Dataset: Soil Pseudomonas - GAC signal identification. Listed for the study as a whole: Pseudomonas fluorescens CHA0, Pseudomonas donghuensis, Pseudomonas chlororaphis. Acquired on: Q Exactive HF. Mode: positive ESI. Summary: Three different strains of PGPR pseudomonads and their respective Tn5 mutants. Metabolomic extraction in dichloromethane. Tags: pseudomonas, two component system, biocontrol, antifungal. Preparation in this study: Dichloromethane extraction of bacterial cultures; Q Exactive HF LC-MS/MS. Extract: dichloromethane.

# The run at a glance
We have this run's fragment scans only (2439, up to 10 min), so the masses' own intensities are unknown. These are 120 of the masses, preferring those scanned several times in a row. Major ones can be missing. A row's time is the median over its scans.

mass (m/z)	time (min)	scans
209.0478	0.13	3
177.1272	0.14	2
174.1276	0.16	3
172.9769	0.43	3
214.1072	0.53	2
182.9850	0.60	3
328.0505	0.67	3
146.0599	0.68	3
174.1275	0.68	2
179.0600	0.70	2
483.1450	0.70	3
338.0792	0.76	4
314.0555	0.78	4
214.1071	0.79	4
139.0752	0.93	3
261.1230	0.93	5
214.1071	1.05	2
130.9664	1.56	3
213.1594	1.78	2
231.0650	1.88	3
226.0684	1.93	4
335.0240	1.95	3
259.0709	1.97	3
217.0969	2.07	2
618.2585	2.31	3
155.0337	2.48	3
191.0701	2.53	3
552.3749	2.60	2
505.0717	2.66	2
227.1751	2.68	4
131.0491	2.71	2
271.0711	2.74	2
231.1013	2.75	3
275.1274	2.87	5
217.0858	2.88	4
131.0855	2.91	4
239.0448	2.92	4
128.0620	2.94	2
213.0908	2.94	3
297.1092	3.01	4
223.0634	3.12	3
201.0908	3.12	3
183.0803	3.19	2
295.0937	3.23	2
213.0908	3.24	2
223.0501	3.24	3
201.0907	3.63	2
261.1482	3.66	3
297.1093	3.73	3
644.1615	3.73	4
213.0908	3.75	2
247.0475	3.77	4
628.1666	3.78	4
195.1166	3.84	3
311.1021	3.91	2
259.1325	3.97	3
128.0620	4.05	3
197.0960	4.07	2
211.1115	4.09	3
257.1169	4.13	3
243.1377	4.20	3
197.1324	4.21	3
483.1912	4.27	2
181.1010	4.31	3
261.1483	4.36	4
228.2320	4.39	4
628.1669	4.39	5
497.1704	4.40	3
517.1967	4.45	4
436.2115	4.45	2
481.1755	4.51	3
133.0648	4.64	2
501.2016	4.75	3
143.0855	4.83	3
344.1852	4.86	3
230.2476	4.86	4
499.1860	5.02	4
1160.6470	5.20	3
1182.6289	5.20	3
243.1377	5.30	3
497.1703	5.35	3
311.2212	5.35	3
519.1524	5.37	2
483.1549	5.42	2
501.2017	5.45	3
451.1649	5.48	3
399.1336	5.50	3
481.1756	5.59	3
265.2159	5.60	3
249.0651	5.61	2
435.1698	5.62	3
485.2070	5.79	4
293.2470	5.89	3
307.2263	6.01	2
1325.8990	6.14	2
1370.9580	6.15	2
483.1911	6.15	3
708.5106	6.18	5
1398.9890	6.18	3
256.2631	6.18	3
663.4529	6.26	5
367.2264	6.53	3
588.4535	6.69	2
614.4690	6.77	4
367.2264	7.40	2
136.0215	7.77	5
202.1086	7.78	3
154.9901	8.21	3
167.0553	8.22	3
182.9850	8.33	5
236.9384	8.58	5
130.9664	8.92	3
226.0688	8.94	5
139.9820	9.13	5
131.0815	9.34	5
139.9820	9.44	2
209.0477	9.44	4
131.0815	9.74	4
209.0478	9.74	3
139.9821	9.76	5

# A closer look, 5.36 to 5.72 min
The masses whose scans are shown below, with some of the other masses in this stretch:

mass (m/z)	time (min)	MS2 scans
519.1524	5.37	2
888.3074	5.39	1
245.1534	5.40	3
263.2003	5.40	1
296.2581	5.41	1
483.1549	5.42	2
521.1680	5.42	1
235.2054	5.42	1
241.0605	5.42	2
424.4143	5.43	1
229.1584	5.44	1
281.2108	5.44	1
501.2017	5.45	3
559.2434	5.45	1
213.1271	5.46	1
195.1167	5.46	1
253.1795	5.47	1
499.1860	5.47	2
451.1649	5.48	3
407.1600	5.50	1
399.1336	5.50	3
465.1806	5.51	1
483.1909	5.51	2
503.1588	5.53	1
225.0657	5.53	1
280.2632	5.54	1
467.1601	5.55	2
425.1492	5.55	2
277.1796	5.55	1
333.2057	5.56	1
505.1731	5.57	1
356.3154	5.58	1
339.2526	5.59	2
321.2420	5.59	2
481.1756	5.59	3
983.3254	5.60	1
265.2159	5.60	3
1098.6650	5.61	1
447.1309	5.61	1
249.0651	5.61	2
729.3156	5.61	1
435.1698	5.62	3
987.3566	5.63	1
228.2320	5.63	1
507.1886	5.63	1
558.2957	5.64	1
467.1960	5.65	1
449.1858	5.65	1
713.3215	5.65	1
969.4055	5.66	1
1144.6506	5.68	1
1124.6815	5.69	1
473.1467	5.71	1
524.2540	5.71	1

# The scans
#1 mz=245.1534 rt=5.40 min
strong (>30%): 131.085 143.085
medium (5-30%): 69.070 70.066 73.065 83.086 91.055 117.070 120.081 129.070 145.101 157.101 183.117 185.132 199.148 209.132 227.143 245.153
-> Mass differences fit H2O to 227.143, 2 H2O to 209.132, C2H4O2 to 185.132. Fragments with one fitting formula: 157.101 C12H13+, 145.101 C11H13+, 143.085 C11H11+, 131.085 C10H11+, 129.070 C10H9+, 117.070 C9H9+, 91.055 C7H7+, 83.086 C6H11+, 73.065 C4H9O+. No confident formula. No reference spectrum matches.

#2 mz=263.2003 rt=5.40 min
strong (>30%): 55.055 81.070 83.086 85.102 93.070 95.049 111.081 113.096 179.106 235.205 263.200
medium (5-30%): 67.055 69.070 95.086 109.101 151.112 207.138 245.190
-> Composition C17H27O2+; not identified further.
Assigned peaks:
- m/z 55.055 C4H7+
- m/z 67.055 C5H7+
- m/z 69.070 C5H9+
- m/z 81.070 C6H9+
- m/z 83.086 C6H11+
- m/z 85.102 C6H13+
- m/z 93.070 C7H9+
- m/z 95.049 C6H7O+
- m/z 95.086 C7H11+
- m/z 109.101 C8H13+
- m/z 111.081 C7H11O+
- m/z 113.096 C7H13O+
- m/z 151.112 C10H15O+
- m/z 179.106 C11H15O2+ loss of C6H12
- m/z 207.138 C13H19O2+ loss of C4H8
- m/z 235.205 C16H27O+ loss of CO
- m/z 245.190 C17H25O+ loss of H2O
- m/z 263.200 C17H27O2+ precursor

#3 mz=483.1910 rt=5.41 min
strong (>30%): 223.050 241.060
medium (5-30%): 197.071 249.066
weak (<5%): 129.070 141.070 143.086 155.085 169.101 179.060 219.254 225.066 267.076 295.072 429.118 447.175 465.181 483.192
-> Tentative composition C29H27N2O5+. This ion alone may not settle the call.
Assigned peaks:
- m/z 197.071 C12H9N2O+
- m/z 223.050 C13H7N2O2+
- m/z 241.060 C13H9N2O3+
- m/z 249.066 C15H9N2O2+
- m/z 483.192 C29H27N2O5+ precursor

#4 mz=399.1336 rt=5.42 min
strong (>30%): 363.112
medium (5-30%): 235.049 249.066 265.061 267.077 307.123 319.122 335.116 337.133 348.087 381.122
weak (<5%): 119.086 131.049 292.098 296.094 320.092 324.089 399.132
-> Ion C24H19N2O4+, likely [M+H]+ of C24H18N2O4; structure open. Class: Diazanaphthalenes.
Assigned peaks:
- m/z 119.086 C9H11+
- m/z 131.049 C9H7O+
- m/z 249.066 C15H9N2O2+
- m/z 265.061 C15H9N2O3+
- m/z 267.077 C15H11N2O3+
- m/z 307.123 C22H15N2+ loss of C2H4O4
- m/z 363.112 C24H15N2O2+ loss of 2 H2O
- m/z 399.132 C24H19N2O4+ precursor

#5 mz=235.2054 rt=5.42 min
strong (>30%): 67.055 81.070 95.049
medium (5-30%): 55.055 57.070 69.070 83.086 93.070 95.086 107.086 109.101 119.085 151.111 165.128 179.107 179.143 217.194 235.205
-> Composition C16H27O+; not identified further.
Assigned peaks:
- m/z 55.055 C4H7+
- m/z 57.070 C4H9+
- m/z 67.055 C5H7+
- m/z 69.070 C5H9+
- m/z 81.070 C6H9+
- m/z 83.086 C6H11+
- m/z 93.070 C7H9+
- m/z 95.049 C6H7O+
- m/z 95.086 C7H11+
- m/z 107.086 C8H11+
- m/z 109.101 C8H13+
- m/z 119.085 C9H11+
- m/z 151.111 C10H15O+ loss of C6H12
- m/z 165.128 C11H17O+ loss of C5H10
- m/z 179.143 C12H19O+ loss of C4H8
- m/z 235.205 C16H27O+ precursor

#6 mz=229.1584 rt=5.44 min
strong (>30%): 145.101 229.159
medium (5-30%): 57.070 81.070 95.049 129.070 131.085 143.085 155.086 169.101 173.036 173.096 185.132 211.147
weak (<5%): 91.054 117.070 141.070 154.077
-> Composition C16H21O+; not identified further.
Assigned peaks:
- m/z 57.070 C4H9+
- m/z 81.070 C6H9+
- m/z 91.054 C7H7+
- m/z 95.049 C6H7O+
- m/z 117.070 C9H9+
- m/z 129.070 C10H9+
- m/z 131.085 C10H11+ loss of C6H10O
- m/z 141.070 C11H9+ loss of C5H12O
- m/z 143.085 C11H11+ loss of C5H10O
- m/z 145.101 C11H13+ loss of C5H8O
- m/z 155.086 C12H11+ loss of C4H10O
- m/z 169.101 C13H13+ loss of C3H8O
- m/z 173.096 C12H13O+ loss of C4H8
- m/z 185.132 C14H17+ loss of C2H4O
- m/z 211.147 C16H19+ loss of H2O
- m/z 229.159 C16H21O+ precursor

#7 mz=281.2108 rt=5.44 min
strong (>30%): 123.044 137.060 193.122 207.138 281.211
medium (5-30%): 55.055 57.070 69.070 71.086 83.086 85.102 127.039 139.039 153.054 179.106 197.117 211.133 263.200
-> Composition C17H29O3+; not identified further.
Assigned peaks:
- m/z 55.055 C4H7+
- m/z 57.070 C4H9+
- m/z 69.070 C5H9+
- m/z 71.086 C5H11+
- m/z 83.086 C6H11+
- m/z 85.102 C6H13+
- m/z 123.044 C7H7O2+
- m/z 127.039 C6H7O3+
- m/z 137.060 C8H9O2+
- m/z 139.039 C7H7O3+
- m/z 153.054 C8H9O3+
- m/z 179.106 C11H15O2+
- m/z 193.122 C12H17O2+ loss of C5H12O
- m/z 197.117 C11H17O3+ loss of C6H12
- m/z 207.138 C13H19O2+ loss of C4H10O
- m/z 211.133 C12H19O3+ loss of C5H10
- m/z 263.200 C17H27O2+ loss of H2O
- m/z 281.211 C17H29O3+ precursor

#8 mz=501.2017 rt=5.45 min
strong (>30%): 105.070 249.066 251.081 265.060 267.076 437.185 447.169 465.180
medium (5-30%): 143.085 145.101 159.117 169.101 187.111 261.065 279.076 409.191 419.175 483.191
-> Composition C29H29N2O6+; not identified further.
Assigned peaks:
- m/z 105.070 C8H9+
- m/z 143.085 C11H11+
- m/z 145.101 C11H13+
- m/z 159.117 C12H15+
- m/z 169.101 C13H13+
- m/z 187.111 C13H15O+
- m/z 249.066 C15H9N2O2+
- m/z 261.065 C16H9N2O2+
- m/z 265.060 C15H9N2O3+
- m/z 267.076 C15H11N2O3+
- m/z 409.191 C27H25N2O2+ loss of C2H4O4
- m/z 419.175 C28H23N2O2+
- m/z 437.185 C28H25N2O3+ loss of CH2O2 + H2O
- m/z 447.169 C26H25NO6+•
- m/z 483.191 C29H27N2O5+ loss of H2O

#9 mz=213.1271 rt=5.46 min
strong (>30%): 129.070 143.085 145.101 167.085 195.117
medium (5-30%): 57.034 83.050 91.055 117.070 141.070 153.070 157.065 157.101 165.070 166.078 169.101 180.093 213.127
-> Composition C15H17O+; not identified further.
Assigned peaks:
- m/z 57.034 C3H5O+
- m/z 83.050 C5H7O+
- m/z 91.055 C7H7+
- m/z 117.070 C9H9+ loss of C6H8O
- m/z 129.070 C10H9+ loss of C5H8O
- m/z 141.070 C11H9+ loss of C4H8O
- m/z 143.085 C11H11+ loss of C4H6O
- m/z 145.101 C11H13+ loss of C4H4O
- m/z 153.070 C12H9+ loss of C3H8O
- m/z 157.065 C11H9O+ loss of C4H8
- m/z 157.101 C12H13+ loss of C3H4O
- m/z 165.070 C13H9+
- m/z 166.078 C13H10+•
- m/z 167.085 C13H11+ loss of C2H6O
- m/z 169.101 C13H13+ loss of C2H4O
- m/z 180.093 C14H12+•
- m/z 195.117 C15H15+ loss of H2O
- m/z 213.127 C15H17O+ precursor

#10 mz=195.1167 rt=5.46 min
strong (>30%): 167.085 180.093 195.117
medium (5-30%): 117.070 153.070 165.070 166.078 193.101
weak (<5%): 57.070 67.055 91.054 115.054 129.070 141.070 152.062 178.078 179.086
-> Composition C15H15+; not identified further.
Assigned peaks:
- m/z 117.070 C9H9+ loss of C6H6
- m/z 141.070 C11H9+ loss of C4H6
- m/z 153.070 C12H9+ loss of C3H6
- m/z 165.070 C13H9+ loss of C2H6
- m/z 166.078 C13H10+•
- m/z 167.085 C13H11+ loss of C2H4
- m/z 180.093 C14H12+•
- m/z 195.117 C15H15+ precursor

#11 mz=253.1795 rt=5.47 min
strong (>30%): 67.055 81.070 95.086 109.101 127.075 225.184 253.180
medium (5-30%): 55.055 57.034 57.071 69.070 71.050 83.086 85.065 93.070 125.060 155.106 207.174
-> Composition C15H25O3+; not identified further.
Assigned peaks:
- m/z 55.055 C4H7+
- m/z 57.034 C3H5O+
- m/z 57.071 C4H9+
- m/z 67.055 C5H7+
- m/z 69.070 C5H9+
- m/z 71.050 C4H7O+
- m/z 81.070 C6H9+
- m/z 83.086 C6H11+
- m/z 85.065 C5H9O+
- m/z 93.070 C7H9+
- m/z 95.086 C7H11+
- m/z 109.101 C8H13+
- m/z 125.060 C7H9O2+
- m/z 127.075 C7H11O2+
- m/z 155.106 C9H15O2+ loss of C6H10O
- m/z 207.174 C14H23O+ loss of CH2O2
- m/z 225.184 C14H25O2+ loss of CO
- m/z 253.180 C15H25O3+ precursor

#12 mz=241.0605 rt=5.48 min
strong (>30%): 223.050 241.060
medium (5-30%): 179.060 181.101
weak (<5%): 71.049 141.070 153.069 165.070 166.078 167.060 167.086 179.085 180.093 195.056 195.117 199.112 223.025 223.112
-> Ion C13H9N2O3+, likely [M+H]+ of C13H8N2O3; structure open. Class: Diazanaphthalenes.
Assigned peaks:
- m/z 179.060 C12H7N2+ loss of CH2O3
- m/z 195.056 C12H7N2O+ loss of CH2O2
- m/z 223.050 C13H7N2O2+ loss of H2O
- m/z 241.060 C13H9N2O3+ precursor
Chance of each structure for C13H8N2O3 [M+H]+:
- 2-Hydroxyphenanzine-1-Carboxylic acid, O=C(O)c1c2[nH]c3ccccc3nc-2ccc1=O (0.09)
- 6-hydroxyphenazine-1-carboxylic acid, O=C(O)c1cccc2nc3c(O)cccc3nc12 (0.09)
- 1,4-DPCA, O=C(O)c1c[nH]c2c(ccc3cccnc32)c1=O (0.07)
- other (0.75)

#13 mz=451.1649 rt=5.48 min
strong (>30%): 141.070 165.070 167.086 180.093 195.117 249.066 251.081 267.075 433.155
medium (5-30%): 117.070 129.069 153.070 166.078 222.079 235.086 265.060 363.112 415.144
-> Tentative composition C28H23N2O4+.
Assigned peaks:
- m/z 117.070 C9H9+
- m/z 129.069 C10H9+
- m/z 141.070 C11H9+
- m/z 153.070 C12H9+
- m/z 165.070 C13H9+
- m/z 166.078 C13H10+•
- m/z 167.086 C13H11+
- m/z 180.093 C14H12+•
- m/z 195.117 C15H15+
- m/z 222.079 C14H10N2O+•
- m/z 235.086 C15H11N2O+
- m/z 249.066 C15H9N2O2+
- m/z 251.081 C15H11N2O2+
- m/z 265.060 C15H9N2O3+
- m/z 415.144 C28H19N2O2+ loss of 2 H2O
- m/z 433.155 C28H21N2O3+ loss of H2O

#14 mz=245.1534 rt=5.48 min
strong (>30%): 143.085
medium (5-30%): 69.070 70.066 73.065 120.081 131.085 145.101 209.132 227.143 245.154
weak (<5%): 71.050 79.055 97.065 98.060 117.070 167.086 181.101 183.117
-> Composition C16H21O2+; not identified further.
Assigned peaks:
- m/z 69.070 C5H9+
- m/z 73.065 C4H9O+
- m/z 97.065 C6H9O+
- m/z 131.085 C10H11+
- m/z 143.085 C11H11+
- m/z 145.101 C11H13+
- m/z 209.132 C16H17+ loss of 2 H2O
- m/z 227.143 C16H19O+ loss of H2O
- m/z 245.154 C16H21O2+ precursor

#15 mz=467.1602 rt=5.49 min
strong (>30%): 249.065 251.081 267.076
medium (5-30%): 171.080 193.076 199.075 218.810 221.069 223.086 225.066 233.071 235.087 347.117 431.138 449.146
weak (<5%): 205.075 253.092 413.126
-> Formula C18H20F2N8O5 ([M+H]+), rings plus double bonds: 12. No structure assigned.
Assigned peaks:
- m/z 431.138 C18H17F2N8O3+ loss of 2 H2O

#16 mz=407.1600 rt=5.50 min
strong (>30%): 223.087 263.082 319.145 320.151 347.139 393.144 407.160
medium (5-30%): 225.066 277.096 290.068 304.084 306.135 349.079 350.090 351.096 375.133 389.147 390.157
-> Composition C23H23N2O5+; not identified further.
Assigned peaks:
- m/z 223.087 C14H11N2O+
- m/z 225.066 C13H9N2O2+
- m/z 263.082 C16H11N2O2+
- m/z 277.096 C14H15NO5+•
- m/z 290.068 C17H10N2O3+•
- m/z 304.084 C18H12N2O3+•
- m/z 319.145 C20H19N2O2+ loss of C3H4O3
- m/z 347.139 C21H19N2O3+ loss of C2H4O2
- m/z 350.090 C19H14N2O5+•
- m/z 393.144 C22H21N2O5+ loss of CH2
- m/z 407.160 C23H23N2O5+ precursor

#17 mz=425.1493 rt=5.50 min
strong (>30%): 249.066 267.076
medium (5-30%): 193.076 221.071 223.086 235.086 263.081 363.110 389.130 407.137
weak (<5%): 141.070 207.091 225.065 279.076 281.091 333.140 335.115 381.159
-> Ion C26H21N2O4+, likely [M+H]+ of C26H20N2O4; structure open.
Assigned peaks:
- m/z 193.076 C13H9N2+
- m/z 221.071 C14H9N2O+
- m/z 235.086 C15H11N2O+
- m/z 249.066 C15H9N2O2+
- m/z 263.081 C16H11N2O2+
- m/z 267.076 C15H11N2O3+
- m/z 281.091 C16H13N2O3+
- m/z 389.130 C26H17N2O2+ loss of 2 H2O

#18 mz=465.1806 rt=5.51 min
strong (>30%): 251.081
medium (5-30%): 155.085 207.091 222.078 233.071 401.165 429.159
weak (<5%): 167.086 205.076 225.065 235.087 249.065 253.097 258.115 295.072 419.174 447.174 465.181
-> Tentative composition C29H25N2O4+.
Assigned peaks:
- m/z 155.085 C12H11+
- m/z 205.076 C14H9N2+
- m/z 207.091 C14H11N2+
- m/z 222.078 C14H10N2O+•
- m/z 225.065 C13H9N2O2+
- m/z 233.071 C15H9N2O+
- m/z 251.081 C15H11N2O2+
- m/z 253.097 C15H13N2O2+
- m/z 401.165 C28H21N2O+ loss of CH2O2 + H2O
- m/z 429.159 C29H21N2O2+ loss of 2 H2O
- m/z 465.181 C29H25N2O4+ precursor

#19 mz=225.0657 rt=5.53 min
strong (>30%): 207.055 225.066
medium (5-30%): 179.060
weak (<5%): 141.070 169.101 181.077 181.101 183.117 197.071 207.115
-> Composition C13H9N2O2+; not identified further. Class: Diazanaphthalenes.
Assigned peaks:
- m/z 179.060 C12H7N2+ loss of CH2O2
- m/z 207.055 C13H7N2O+ loss of H2O
- m/z 225.066 C13H9N2O2+ precursor

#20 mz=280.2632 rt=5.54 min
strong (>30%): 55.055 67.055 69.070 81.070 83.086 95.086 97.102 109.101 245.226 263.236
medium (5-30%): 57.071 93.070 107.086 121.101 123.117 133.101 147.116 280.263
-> A weak lead: FA 18:2 amide, C18H33NO, [M+H]+.
Assigned peaks:
- m/z 55.055 C4H7+
- m/z 57.071 C4H9+
- m/z 67.055 C5H7+
- m/z 69.070 C5H9+
- m/z 81.070 C6H9+
- m/z 83.086 C6H11+
- m/z 93.070 C7H9+
- m/z 95.086 C7H11+
- m/z 97.102 C7H13+
- m/z 107.086 C8H11+
- m/z 109.101 C8H13+
- m/z 121.101 C9H13+
- m/z 123.117 C9H15+
- m/z 133.101 C10H13+
- m/z 147.116 C11H15+
- m/z 245.226 C18H29+ loss of H2O + NH3
- m/z 263.236 C18H31O+ loss of NH3
- m/z 280.263 C18H34NO+ precursor

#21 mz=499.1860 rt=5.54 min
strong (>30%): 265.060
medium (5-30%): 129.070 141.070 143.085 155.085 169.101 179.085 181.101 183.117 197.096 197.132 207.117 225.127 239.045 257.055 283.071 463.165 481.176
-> Tentative composition C29H27N2O6+.
Assigned peaks:
- m/z 129.070 C10H9+
- m/z 141.070 C11H9+
- m/z 143.085 C11H11+
- m/z 155.085 C12H11+
- m/z 169.101 C13H13+
- m/z 179.085 C14H11+
- m/z 181.101 C14H13+
- m/z 183.117 C14H15+
- m/z 197.096 C14H13O+
- m/z 207.117 C16H15+
- m/z 225.127 C16H17O+
- m/z 239.045 C13H7N2O3+
- m/z 257.055 C13H9N2O4+
- m/z 265.060 C15H9N2O3+
- m/z 283.071 C15H11N2O4+
- m/z 463.165 C29H23N2O4+ loss of 2 H2O
- m/z 481.176 C29H25N2O5+ loss of H2O

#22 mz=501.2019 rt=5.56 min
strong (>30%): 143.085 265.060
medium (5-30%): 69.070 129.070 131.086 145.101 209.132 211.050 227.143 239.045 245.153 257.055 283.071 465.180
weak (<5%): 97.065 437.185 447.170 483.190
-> Tentative composition C29H29N2O6+.
Assigned peaks:
- m/z 69.070 C5H9+
- m/z 97.065 C6H9O+
- m/z 129.070 C10H9+
- m/z 131.086 C10H11+
- m/z 143.085 C11H11+
- m/z 145.101 C11H13+
- m/z 209.132 C16H17+
- m/z 211.050 C12H7N2O2+
- m/z 227.143 C16H19O+
- m/z 239.045 C13H7N2O3+
- m/z 245.153 C16H21O2+
- m/z 257.055 C13H9N2O4+
- m/z 265.060 C15H9N2O3+
- m/z 283.071 C15H11N2O4+
- m/z 437.185 C28H25N2O3+ loss of CH2O2 + H2O
- m/z 465.180 C29H25N2O4+ loss of 2 H2O

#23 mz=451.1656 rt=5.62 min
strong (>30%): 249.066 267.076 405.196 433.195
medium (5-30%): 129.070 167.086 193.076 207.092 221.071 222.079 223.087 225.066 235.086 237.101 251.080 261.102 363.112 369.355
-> Ion C28H23N2O4+, likely [M+H]+ of C28H22N2O4; structure open. A better scan would help confirm this.
Assigned peaks:
- m/z 129.070 C10H9+
- m/z 167.086 C13H11+
- m/z 193.076 C13H9N2+
- m/z 207.092 C14H11N2+
- m/z 221.071 C14H9N2O+
- m/z 223.087 C14H11N2O+
- m/z 225.066 C13H9N2O2+
- m/z 235.086 C15H11N2O+
- m/z 249.066 C15H9N2O2+
- m/z 261.102 C17H13N2O+
- m/z 267.076 C15H11N2O3+

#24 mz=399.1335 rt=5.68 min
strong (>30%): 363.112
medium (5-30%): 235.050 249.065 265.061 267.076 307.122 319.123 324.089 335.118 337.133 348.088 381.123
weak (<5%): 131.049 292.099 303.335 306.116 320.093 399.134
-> Ion C24H19N2O4+, likely [M+H]+ of C24H18N2O4; structure open. Class: Diazanaphthalenes.
Assigned peaks:
- m/z 131.049 C9H7O+
- m/z 249.065 C15H9N2O2+
- m/z 265.061 C15H9N2O3+
- m/z 267.076 C15H11N2O3+
- m/z 307.122 C22H15N2+ loss of C2H4O4
- m/z 319.123 C23H15N2+ loss of CH4O4
- m/z 335.118 C23H15N2O+ loss of CH2O2 + H2O
- m/z 337.133 C23H17N2O+ loss of CH2O3
- m/z 363.112 C24H15N2O2+ loss of 2 H2O
- m/z 381.123 C24H17N2O3+ loss of H2O
- m/z 399.134 C24H19N2O4+ precursor

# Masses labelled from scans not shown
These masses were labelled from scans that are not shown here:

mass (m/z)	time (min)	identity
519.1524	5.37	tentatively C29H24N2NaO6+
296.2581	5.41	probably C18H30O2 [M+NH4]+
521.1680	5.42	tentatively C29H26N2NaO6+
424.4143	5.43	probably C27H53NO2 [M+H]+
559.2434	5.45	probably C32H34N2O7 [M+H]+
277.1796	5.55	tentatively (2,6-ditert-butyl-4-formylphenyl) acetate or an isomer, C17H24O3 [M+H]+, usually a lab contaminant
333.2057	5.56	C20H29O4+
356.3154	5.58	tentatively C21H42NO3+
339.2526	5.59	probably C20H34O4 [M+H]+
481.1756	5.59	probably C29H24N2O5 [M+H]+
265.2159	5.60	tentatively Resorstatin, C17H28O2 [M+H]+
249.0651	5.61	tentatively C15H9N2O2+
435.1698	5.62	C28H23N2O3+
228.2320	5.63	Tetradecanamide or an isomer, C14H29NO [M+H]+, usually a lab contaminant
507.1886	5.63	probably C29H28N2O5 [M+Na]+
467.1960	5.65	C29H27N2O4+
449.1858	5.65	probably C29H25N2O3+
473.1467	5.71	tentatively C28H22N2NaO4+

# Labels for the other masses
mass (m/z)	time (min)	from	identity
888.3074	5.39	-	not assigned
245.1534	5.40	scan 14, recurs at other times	C16H21O2+ (perhaps background, or a peak's tail)
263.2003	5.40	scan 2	C17H27O2+
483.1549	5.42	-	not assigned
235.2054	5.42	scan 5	C16H27O+
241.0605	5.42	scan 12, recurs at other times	probably C13H8N2O3 [M+H]+ (perhaps background, or a peak's tail)
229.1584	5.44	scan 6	C16H21O+
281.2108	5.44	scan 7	C17H29O3+
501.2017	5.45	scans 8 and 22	C29H29N2O6+
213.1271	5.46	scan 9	C15H17O+
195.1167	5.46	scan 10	C15H15+
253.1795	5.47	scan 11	C15H25O3+
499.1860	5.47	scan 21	tentatively C29H27N2O6+
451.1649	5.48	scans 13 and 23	probably C28H22N2O4 [M+H]+
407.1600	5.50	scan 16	C23H23N2O5+
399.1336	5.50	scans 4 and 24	probably C24H18N2O4 [M+H]+
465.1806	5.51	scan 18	tentatively C29H25N2O4+
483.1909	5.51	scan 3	tentatively C29H27N2O5+
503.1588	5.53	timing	probably [M+Na]+ of the molecule that gives 481.1756 (C29H24N2O5)
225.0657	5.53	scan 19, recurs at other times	C13H9N2O2+ (perhaps background, or a peak's tail)
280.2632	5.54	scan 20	tentatively FA 18:2 amide, C18H33NO [M+H]+
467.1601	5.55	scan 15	probably C18H20F2N8O5 [M+H]+
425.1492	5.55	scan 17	probably C26H20N2O4 [M+H]+
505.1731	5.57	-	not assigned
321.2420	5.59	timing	probably [M+H-H2O]+ of the molecule that gives 339.2526 (C20H34O4)
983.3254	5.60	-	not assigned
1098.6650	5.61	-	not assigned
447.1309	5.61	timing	probably [M+Na]+ of the molecule that gives 425.1492 (C26H20N2O4)
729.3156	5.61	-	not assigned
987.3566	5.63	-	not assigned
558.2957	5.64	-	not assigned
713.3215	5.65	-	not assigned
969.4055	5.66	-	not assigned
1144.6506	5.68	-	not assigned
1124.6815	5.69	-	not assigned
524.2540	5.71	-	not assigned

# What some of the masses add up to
- At 5.55 min, 2 masses probably come from one molecule, C26H20N2O4: 425.1492 [M+H]+ and 447.1309 [M+Na]+.
- At 5.59 min, 2 masses probably come from one molecule, C20H34O4: 339.2526 [M+H]+ and 321.2420 [M+H-H2O]+.
- At 5.59 min, 2 masses probably come from one molecule, C29H24N2O5: 481.1756 [M+H]+ and 503.1588 [M+Na]+.